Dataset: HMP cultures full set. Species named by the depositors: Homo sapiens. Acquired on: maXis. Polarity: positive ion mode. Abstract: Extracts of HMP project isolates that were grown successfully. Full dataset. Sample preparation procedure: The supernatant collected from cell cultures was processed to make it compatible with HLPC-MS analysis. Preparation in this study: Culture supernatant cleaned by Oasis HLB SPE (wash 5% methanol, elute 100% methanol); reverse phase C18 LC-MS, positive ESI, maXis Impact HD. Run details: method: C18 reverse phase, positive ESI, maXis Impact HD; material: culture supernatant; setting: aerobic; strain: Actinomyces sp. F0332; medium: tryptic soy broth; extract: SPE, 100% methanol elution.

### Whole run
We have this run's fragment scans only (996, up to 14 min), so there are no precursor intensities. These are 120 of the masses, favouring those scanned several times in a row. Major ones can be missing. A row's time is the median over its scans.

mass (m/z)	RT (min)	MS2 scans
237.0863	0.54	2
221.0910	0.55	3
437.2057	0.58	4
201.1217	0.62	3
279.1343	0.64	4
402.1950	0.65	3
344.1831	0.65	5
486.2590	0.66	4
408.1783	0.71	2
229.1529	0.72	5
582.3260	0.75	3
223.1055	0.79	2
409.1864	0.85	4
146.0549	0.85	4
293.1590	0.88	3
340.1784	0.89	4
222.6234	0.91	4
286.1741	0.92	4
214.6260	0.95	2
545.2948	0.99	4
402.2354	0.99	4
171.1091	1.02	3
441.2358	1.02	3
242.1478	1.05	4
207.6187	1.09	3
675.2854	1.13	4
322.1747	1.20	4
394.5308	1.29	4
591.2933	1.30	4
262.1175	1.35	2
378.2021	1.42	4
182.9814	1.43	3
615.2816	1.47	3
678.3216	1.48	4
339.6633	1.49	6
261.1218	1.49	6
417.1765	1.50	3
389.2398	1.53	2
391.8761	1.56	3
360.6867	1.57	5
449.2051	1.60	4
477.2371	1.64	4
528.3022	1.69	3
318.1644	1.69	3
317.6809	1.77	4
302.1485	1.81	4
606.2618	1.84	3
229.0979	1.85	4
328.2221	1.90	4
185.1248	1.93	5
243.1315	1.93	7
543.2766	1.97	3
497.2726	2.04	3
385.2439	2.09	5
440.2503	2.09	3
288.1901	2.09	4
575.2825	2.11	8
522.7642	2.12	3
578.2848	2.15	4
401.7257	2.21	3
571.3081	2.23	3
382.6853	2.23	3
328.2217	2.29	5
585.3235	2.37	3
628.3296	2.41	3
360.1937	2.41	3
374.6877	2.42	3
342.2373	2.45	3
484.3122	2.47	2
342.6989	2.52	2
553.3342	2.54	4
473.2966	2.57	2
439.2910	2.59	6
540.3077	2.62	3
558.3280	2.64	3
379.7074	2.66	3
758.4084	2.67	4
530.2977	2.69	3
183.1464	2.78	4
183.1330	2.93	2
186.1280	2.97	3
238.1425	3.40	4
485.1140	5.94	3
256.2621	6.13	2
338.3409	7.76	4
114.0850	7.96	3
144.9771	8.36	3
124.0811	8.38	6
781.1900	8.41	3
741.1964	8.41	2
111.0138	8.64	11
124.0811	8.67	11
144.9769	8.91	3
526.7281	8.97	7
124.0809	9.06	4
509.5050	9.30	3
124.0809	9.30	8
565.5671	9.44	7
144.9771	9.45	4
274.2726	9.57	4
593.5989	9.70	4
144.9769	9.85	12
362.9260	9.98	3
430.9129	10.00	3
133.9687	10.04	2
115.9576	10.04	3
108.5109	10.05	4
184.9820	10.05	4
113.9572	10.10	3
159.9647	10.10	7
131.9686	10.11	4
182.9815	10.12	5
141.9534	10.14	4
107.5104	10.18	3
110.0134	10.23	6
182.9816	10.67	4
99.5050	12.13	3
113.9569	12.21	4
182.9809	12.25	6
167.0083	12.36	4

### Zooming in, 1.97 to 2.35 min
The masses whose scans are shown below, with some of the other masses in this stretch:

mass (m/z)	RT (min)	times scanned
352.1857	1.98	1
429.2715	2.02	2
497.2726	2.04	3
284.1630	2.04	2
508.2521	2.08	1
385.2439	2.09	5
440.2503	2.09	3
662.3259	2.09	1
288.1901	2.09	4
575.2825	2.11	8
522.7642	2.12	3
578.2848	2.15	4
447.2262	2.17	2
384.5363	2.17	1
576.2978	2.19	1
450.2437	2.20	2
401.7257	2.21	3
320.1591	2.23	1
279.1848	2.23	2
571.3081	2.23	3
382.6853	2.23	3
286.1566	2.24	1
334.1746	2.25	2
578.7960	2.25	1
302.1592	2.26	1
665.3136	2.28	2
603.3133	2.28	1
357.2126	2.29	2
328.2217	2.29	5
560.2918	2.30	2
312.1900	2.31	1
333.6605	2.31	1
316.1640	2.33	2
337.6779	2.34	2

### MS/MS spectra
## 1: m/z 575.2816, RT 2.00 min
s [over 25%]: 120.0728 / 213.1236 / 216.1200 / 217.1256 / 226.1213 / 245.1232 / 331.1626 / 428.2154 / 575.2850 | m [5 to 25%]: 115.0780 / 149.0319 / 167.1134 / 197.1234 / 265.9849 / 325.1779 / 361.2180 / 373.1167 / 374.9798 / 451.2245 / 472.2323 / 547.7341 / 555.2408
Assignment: Ion C27H39N6O8+, likely [M+H]+ of C27H38N6O8; structure open. A better scan would help confirm this. (p = 0.80).
Structure candidates for C27H38N6O8 [M+H]+, most likely first: NC(=O)CCC(NC(=O)C1CCCN1C(=O)C1CCCN1C(=O)C(N)Cc1ccccc1)C(=O)NC(CO)C(=O)O: 0.29; not listed: 0.71
Assigned peaks: 167.1134 C4H15N4O3+; 197.1234 C5H17N4O4+; 213.1236 C10H17N2O3+; 226.1213 C15H16NO+; 245.1232 C9H17N4O4+; 373.1167 C19H19NO7+•; 575.2850 C27H39N6O8+ precursor

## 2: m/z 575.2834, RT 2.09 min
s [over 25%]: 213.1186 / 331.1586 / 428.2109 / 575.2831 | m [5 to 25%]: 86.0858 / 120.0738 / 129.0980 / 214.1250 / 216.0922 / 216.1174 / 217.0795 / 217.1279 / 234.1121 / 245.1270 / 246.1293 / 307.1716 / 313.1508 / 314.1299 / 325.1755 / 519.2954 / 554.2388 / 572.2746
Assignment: [M+H]+ of C27H38N6O8; a weak lead is NC(=O)CCC(NC(=O)C1CCCN1C(=O)C1CCCN1C(=O)C(N)Cc1ccccc1)C(=O)NC(CO)C(=O)O or something close to it. (p = 0.70). Class: Polypeptides. A better scan would help confirm this.
Assigned peaks: 213.1186 C5H17N4O5+; 217.0795 C6H11N5O4+•; 217.1279 C8H17N4O3+; 234.1121 C13H16NO3+; 245.1270 C14H17N2O2+; 307.1716 C10H23N6O5+; 313.1508 C13H21N4O5+; 428.2109 C18H30N5O7+

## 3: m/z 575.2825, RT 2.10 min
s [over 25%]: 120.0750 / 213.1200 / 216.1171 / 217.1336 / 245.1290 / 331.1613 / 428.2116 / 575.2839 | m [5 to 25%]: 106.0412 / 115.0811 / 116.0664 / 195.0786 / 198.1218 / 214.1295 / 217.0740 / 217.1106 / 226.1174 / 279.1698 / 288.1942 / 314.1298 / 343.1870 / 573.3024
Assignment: [M+H]+ of C27H38N6O8; a weak lead is NC(=O)CCC(NC(=O)C1CCCN1C(=O)C1CCCN1C(=O)C(N)Cc1ccccc1)C(=O)NC(CO)C(=O)O or something close to it. (p = 0.66). Class: Polypeptides.
Assigned peaks: 106.0412 C7H6O+•; 213.1200 C5H17N4O5+; 214.1295 C8H16N5O2+; 217.0740 C15H9N2+; 217.1106 C13H15NO2+•; 217.1336 C13H17N2O+; 226.1174 C10H16N3O3+; 245.1290 C14H17N2O2+; 279.1698 C15H23N2O3+; 288.1942 C18H26NO2+; 331.1613 C13H23N4O6+; 428.2116 C18H30N5O7+; 575.2839 C27H39N6O8+ precursor

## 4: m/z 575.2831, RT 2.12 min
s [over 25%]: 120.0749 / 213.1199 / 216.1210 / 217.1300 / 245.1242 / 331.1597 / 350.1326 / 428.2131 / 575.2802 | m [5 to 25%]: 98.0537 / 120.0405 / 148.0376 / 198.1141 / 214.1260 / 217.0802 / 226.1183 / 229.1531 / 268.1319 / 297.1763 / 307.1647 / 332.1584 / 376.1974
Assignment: [M+H]+ of C27H38N6O8; a weak lead is NC(=O)CCC(NC(=O)C1CCCN1C(=O)C1CCCN1C(=O)C(N)Cc1ccccc1)C(=O)NC(CO)C(=O)O or something close to it. (p = 0.67). Class: Polypeptides.
Assigned peaks: 148.0376 C6H4N4O+•; 198.1141 C13H14N2+•; 213.1199 C5H17N4O5+; 217.0802 C8H13N2O5+; 226.1183 C10H16N3O3+; 229.1531 C11H21N2O3+; 245.1242 C9H17N4O4+; 268.1319 C17H18NO2+; 297.1763 C10H25N4O6+; 331.1597 C13H23N4O6+; 332.1584 C17H22N3O4+; 350.1326 C16H20N3O6+; 428.2131 C18H30N5O7+; 575.2802 C27H39N6O8+ precursor

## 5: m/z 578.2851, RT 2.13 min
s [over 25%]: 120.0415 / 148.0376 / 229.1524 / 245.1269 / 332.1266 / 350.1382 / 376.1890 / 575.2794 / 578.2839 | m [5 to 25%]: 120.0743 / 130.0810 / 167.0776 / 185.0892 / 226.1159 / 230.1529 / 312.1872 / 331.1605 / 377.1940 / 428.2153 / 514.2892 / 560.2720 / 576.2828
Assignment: Ion C24H44N5O9S+, likely [M+H]+ of C24H43N5O9S; structure open. (p = 0.87).
Assigned peaks: 148.0376 C6H4N4O+•; 185.0892 C6H11N5O2+•; 245.1269 C14H17N2O2+; 312.1872 C10H26N5O6+; 331.1605 C13H23N4O6+; 332.1266 C13H22N3O5S+; 350.1382 C13H24N3O6S+; 376.1890 C16H30N3O5S+; 560.2720 C24H42N5O8S+; 578.2839 C24H44N5O9S+ precursor

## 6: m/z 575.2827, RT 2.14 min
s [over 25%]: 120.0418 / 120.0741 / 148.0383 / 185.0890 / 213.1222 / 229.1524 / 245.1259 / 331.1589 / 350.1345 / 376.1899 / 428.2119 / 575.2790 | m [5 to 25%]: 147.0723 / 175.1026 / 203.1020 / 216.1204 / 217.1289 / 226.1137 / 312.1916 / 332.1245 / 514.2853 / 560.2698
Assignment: [M+H]+ of C27H38N6O8; a weak lead is NC(=O)CCC(NC(=O)C1CCCN1C(=O)C1CCCN1C(=O)C(N)Cc1ccccc1)C(=O)NC(CO)C(=O)O or something close to it. (p = 0.69). Class: Polypeptides. A better scan would help confirm this.
Assigned peaks: 148.0383 C8H6NO2+; 185.0890 C6H11N5O2+•; 213.1222 C10H17N2O3+; 217.1289 C8H17N4O3+; 226.1137 C5H16N5O5+; 312.1916 C15H26N3O4+; 331.1589 C13H23N4O6+; 350.1345 C16H20N3O6+; 376.1899 C24H26NO3+; 428.2119 C18H30N5O7+; 514.2853 C26H38N6O5+•; 575.2790 C27H39N6O8+ precursor

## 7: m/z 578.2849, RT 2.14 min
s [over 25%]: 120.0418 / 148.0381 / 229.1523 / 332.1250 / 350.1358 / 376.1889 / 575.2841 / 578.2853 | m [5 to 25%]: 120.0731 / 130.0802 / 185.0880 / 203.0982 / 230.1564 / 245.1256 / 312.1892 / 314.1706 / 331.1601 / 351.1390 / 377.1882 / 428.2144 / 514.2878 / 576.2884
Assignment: Ion C24H44N5O9S+, likely [M+H]+ of C24H43N5O9S; structure open. (p = 0.87).
Assigned peaks: 148.0381 C8H6NO2+; 314.1706 C14H24N3O5+; 331.1601 C13H23N4O6+; 350.1358 C13H24N3O6S+; 376.1889 C16H30N3O5S+; 377.1882 C16H29N2O8+; 578.2853 C24H44N5O9S+ precursor

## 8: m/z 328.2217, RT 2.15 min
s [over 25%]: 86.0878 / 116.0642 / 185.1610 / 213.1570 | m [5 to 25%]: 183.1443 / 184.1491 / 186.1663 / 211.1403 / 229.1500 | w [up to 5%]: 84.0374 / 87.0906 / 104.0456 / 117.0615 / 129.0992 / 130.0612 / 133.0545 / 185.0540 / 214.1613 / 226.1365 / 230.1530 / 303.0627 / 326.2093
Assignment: Tentative composition C16H30N3O4+. A better scan would help confirm this. Much of the strong signal is not assigned to this ion.

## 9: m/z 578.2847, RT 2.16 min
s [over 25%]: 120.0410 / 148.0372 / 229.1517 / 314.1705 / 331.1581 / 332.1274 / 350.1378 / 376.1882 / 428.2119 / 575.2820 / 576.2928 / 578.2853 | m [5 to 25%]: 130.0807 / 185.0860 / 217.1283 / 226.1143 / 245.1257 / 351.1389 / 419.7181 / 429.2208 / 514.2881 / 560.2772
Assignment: Ion C24H44N5O9S+, likely [M+H]+ of C24H43N5O9S; structure open. (p = 0.80).
Structure candidates for C24H43N5O9S [M+H]+, most likely first: CC(C)CC(NC(=O)C1CCCN1C(=O)C(CCS(C)=O)NC(=O)C(NC(=O)C(N)C(C)O)C(C)O)C(=O)O (in silico): 0.07; CCC(C)C(NC(=O)C1CCCN1C(=O)C(CCS(C)=O)NC(=O)C(NC(=O)C(N)C(C)O)C(C)O)C(=O)O (in silico): 0.03; not listed: 0.90
Assigned peaks: 185.0860 C7H13N4S+; 217.1283 C8H17N4O3+; 226.1143 C5H16N5O5+; 314.1705 C14H24N3O5+; 332.1274 C13H22N3O5S+; 350.1378 C13H24N3O6S+; 376.1882 C16H30N3O5S+; 429.2208 C20H33N2O8+; 560.2772 C24H42N5O8S+; 578.2853 C24H44N5O9S+ precursor

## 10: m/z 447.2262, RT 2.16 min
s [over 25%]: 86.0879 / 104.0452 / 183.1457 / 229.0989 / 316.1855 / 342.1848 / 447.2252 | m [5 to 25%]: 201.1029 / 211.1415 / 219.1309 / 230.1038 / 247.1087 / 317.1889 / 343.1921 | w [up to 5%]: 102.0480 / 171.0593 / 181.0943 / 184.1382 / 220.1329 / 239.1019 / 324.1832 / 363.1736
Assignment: Tentative composition C19H35N4O6S+. (p = 0.59).
Assigned peaks: 171.0593 C7H11N2OS+; 201.1029 C12H13N2O+; 239.1019 C11H15N2O4+; 247.1087 C10H19N2O3S+; 324.1832 C14H30NO5S+; 342.1848 C16H28N3O3S+; 447.2252 C19H35N4O6S+ precursor

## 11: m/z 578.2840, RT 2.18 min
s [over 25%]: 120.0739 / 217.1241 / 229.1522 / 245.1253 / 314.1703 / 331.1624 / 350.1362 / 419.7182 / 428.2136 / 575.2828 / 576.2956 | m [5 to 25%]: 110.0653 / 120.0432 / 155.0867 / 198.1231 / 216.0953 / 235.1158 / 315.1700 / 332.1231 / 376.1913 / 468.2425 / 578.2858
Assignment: Ion C24H44N5O9S+, likely [M+H]+ of C24H43N5O9S; structure open. A better scan would help confirm this. (p = 0.78).
Assigned peaks: 120.0432 C7H6NO+; 198.1231 C9H16N3O2+; 216.0953 C14H16S+•; 217.1241 C11H21O2S+; 314.1703 C14H24N3O5+; 332.1231 C8H22N5O7S+; 350.1362 C13H24N3O6S+; 468.2425 C21H34N5O7+; 578.2858 C24H44N5O9S+ precursor

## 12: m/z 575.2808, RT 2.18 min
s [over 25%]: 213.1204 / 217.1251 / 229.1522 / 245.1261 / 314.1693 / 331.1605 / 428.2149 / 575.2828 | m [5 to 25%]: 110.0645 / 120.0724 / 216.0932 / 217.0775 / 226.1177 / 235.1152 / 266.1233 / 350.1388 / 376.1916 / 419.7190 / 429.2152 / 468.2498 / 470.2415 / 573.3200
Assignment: [M+H]+ of C27H38N6O8; a weak lead is NC(=O)CCC(NC(=O)C1CCCN1C(=O)C1CCCN1C(=O)C(N)Cc1ccccc1)C(=O)NC(CO)C(=O)O or something close to it. (p = 0.69). Class: Polypeptides.
Assigned peaks: 213.1204 C5H17N4O5+; 226.1177 C10H16N3O3+; 314.1693 C14H24N3O5+; 331.1605 C13H23N4O6+; 350.1388 C21H20NO4+; 376.1916 C24H26NO3+; 468.2498 C26H34N3O5+; 470.2415 C24H32N5O5+; 575.2828 C27H39N6O8+ precursor

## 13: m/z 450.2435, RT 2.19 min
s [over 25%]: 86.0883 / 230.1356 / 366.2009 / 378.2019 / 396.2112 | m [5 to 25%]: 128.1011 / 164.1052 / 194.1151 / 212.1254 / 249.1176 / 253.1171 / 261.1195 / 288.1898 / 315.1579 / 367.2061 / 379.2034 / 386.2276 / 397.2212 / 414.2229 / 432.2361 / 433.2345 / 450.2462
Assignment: Mass differences fit 2 H2O to 414.2229, 3 H2O to 396.2112, C6H10O5 to 288.1898.

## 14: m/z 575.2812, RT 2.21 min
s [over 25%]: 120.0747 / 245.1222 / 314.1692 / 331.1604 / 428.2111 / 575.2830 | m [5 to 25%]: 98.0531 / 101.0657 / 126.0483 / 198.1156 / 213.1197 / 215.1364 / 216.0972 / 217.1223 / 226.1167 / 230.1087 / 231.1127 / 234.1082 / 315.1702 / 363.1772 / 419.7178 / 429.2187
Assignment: [M+H]+ of C27H38N6O8; a weak lead is NC(=O)CCC(NC(=O)C1CCCN1C(=O)C1CCCN1C(=O)C(N)Cc1ccccc1)C(=O)NC(CO)C(=O)O or something close to it. (p = 0.70). Class: Polypeptides. A better scan would help confirm this.
Assigned peaks: 198.1156 C13H14N2+•; 213.1197 C5H17N4O5+; 216.0972 C8H14N3O4+; 217.1223 C14H17O2+; 231.1127 C13H15N2O2+; 234.1082 C8H16N3O5+; 245.1222 C9H17N4O4+; 314.1692 C14H24N3O5+; 331.1604 C13H23N4O6+; 428.2111 C18H30N5O7+; 429.2187 C20H33N2O8+; 575.2830 C27H39N6O8+ precursor

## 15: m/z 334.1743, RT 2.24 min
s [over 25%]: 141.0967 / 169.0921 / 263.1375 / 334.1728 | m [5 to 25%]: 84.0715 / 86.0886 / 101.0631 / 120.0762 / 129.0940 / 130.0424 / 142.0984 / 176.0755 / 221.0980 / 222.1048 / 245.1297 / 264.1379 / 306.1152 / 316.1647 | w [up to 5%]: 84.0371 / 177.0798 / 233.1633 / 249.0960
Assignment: Ion C17H24N3O4+, likely [M+H]+ of C17H23N3O4; structure open.

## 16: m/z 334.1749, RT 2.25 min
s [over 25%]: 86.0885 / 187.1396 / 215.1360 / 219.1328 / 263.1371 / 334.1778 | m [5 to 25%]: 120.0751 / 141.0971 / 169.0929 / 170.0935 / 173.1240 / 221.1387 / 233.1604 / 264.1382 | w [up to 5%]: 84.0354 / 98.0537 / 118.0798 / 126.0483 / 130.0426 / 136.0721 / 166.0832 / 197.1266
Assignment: Ion formula C17H24N3O4+; adduct and structure open. A better scan would help confirm this. Much of the strong signal is not assigned to this ion.

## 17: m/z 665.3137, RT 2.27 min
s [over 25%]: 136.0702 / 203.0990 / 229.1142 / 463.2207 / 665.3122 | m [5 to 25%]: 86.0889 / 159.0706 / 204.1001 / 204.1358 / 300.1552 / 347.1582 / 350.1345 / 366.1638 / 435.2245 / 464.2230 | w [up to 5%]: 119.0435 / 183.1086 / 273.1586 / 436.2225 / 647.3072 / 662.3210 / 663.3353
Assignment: Ion C30H45N6O11+, likely [M+H]+ of C30H44N6O11; structure open. (p = 0.87). Class: Polypeptides. A better scan would help confirm this.
Assigned peaks: 183.1086 C4H15N4O4+; 229.1142 C5H17N4O6+; 273.1586 C16H21N2O2+; 300.1552 C13H22N3O5+; 350.1345 C16H20N3O6+; 366.1638 C17H24N3O6+; 665.3122 C30H45N6O11+ precursor

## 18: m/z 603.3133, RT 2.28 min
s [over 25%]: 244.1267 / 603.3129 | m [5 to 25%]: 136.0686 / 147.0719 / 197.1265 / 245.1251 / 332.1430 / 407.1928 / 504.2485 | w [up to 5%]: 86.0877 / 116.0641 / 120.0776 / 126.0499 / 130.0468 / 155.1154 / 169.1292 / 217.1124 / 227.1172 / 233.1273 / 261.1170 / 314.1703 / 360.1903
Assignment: Ion C29H43N6O8+, likely [M+H]+ of C29H42N6O8; structure open. (p = 0.75).
Structure candidates for C29H42N6O8 [M+H]+, most likely first: CC(C)C(N)C(=O)N1CCCC1C(=O)NC(Cc1ccc(O)cc1)C(=O)N1CCCC1C(=O)NC(CCC(N)=O)C(=O)O: 0.38; CC(C)C(NC(=O)C1CCCN1)C(=O)NC(Cc1ccc(O)cc1)C(=O)NC(CCC(N)=O)C(=O)N1CCCC1C(=O)O (in silico): 0.03; not listed: 0.59
Assigned peaks: 227.1172 C14H15N2O+; 233.1273 C13H17N2O2+; 261.1170 C9H17N4O5+; 314.1703 C14H24N3O5+; 332.1430 C13H22N3O7+; 360.1903 C19H26N3O4+; 603.3129 C29H43N6O8+ precursor

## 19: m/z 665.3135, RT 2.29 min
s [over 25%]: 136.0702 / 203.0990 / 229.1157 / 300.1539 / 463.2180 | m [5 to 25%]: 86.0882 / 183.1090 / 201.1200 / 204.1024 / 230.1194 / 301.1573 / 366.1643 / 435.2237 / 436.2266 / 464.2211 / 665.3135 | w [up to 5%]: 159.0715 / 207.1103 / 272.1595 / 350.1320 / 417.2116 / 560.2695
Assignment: Ion C30H45N6O11+, likely [M+H]+ of C30H44N6O11; structure open. (p = 0.90). Class: Polypeptides.
Assigned peaks: 183.1090 C4H15N4O4+; 229.1157 C8H15N5O3+•; 300.1539 C13H22N3O5+; 366.1643 C17H24N3O6+; 665.3135 C30H45N6O11+ precursor

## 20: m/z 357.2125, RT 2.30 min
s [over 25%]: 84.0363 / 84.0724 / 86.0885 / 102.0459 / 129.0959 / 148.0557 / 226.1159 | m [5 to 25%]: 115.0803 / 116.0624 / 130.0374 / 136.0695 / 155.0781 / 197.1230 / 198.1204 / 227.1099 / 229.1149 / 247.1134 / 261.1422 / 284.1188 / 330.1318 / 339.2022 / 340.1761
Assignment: Ion formula C16H29N4O5+; adduct and structure open. A better scan would help confirm this. Much of the strong signal is not assigned to this ion.

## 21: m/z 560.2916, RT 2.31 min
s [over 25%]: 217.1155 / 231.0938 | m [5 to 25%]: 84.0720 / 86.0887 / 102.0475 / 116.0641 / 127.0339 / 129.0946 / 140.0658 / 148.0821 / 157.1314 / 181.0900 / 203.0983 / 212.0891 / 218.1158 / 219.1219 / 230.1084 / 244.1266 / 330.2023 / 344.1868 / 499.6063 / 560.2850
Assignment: Ion C24H42N5O10+, likely [M+H]+ of C24H41N5O10; structure open. (p = 0.92). Class: Polypeptides. A better scan would help confirm this.
Structure candidates for C24H41N5O10 [M+H]+, most likely first: CCC(C)C(NC(=O)C(CCC(=O)O)NC(=O)C(N)C(C)O)C(=O)N1CCCC1C(=O)NC(C(=O)O)C(C)O (in silico): 0.11; CC(C)CC(NC(=O)C(CCC(=O)O)NC(=O)C(N)C(C)O)C(=O)N1CCCC1C(=O)NC(C(=O)O)C(C)O (in silico): 0.07; not listed: 0.82
Assigned peaks: 231.0938 C4H15N4O7+; 244.1266 C10H18N3O4+; 330.2023 C15H28N3O5+; 560.2850 C24H42N5O10+ precursor

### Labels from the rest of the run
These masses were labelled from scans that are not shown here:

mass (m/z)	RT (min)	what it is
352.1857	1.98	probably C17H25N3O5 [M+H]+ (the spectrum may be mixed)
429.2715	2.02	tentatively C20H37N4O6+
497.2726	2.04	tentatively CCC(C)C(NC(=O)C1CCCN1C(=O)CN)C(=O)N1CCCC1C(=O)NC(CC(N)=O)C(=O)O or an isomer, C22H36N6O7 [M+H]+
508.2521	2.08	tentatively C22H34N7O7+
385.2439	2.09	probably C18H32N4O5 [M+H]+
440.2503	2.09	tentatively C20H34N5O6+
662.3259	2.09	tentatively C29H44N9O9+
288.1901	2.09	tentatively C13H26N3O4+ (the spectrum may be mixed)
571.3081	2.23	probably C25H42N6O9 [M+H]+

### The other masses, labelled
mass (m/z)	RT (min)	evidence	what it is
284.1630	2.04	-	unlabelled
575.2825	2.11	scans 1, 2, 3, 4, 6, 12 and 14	tentatively NC(=O)CCC(NC(=O)C1CCCN1C(=O)C1CCCN1C(=O)C(N)Cc1ccccc1)C(=O)NC(CO)C(=O)O or an isomer, C27H38N6O8 [M+H]+
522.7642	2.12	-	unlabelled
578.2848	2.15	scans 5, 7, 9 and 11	probably C24H43N5O9S [M+H]+
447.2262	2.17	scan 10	tentatively C19H35N4O6S+
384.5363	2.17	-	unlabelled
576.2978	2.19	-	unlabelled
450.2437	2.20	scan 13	unlabelled
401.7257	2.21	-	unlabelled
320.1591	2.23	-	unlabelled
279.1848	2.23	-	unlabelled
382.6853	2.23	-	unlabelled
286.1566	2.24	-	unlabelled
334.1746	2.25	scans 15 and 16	probably C17H23N3O4 [M+H]+
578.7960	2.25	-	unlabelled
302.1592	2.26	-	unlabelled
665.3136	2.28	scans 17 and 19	probably C30H44N6O11 [M+H]+
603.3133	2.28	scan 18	probably C29H42N6O8 [M+H]+
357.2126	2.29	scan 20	probably C16H29N4O5+ (the spectrum may be mixed)
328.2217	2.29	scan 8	tentatively C16H30N3O4+ (the spectrum may be mixed)
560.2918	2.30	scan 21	probably C24H41N5O10 [M+H]+
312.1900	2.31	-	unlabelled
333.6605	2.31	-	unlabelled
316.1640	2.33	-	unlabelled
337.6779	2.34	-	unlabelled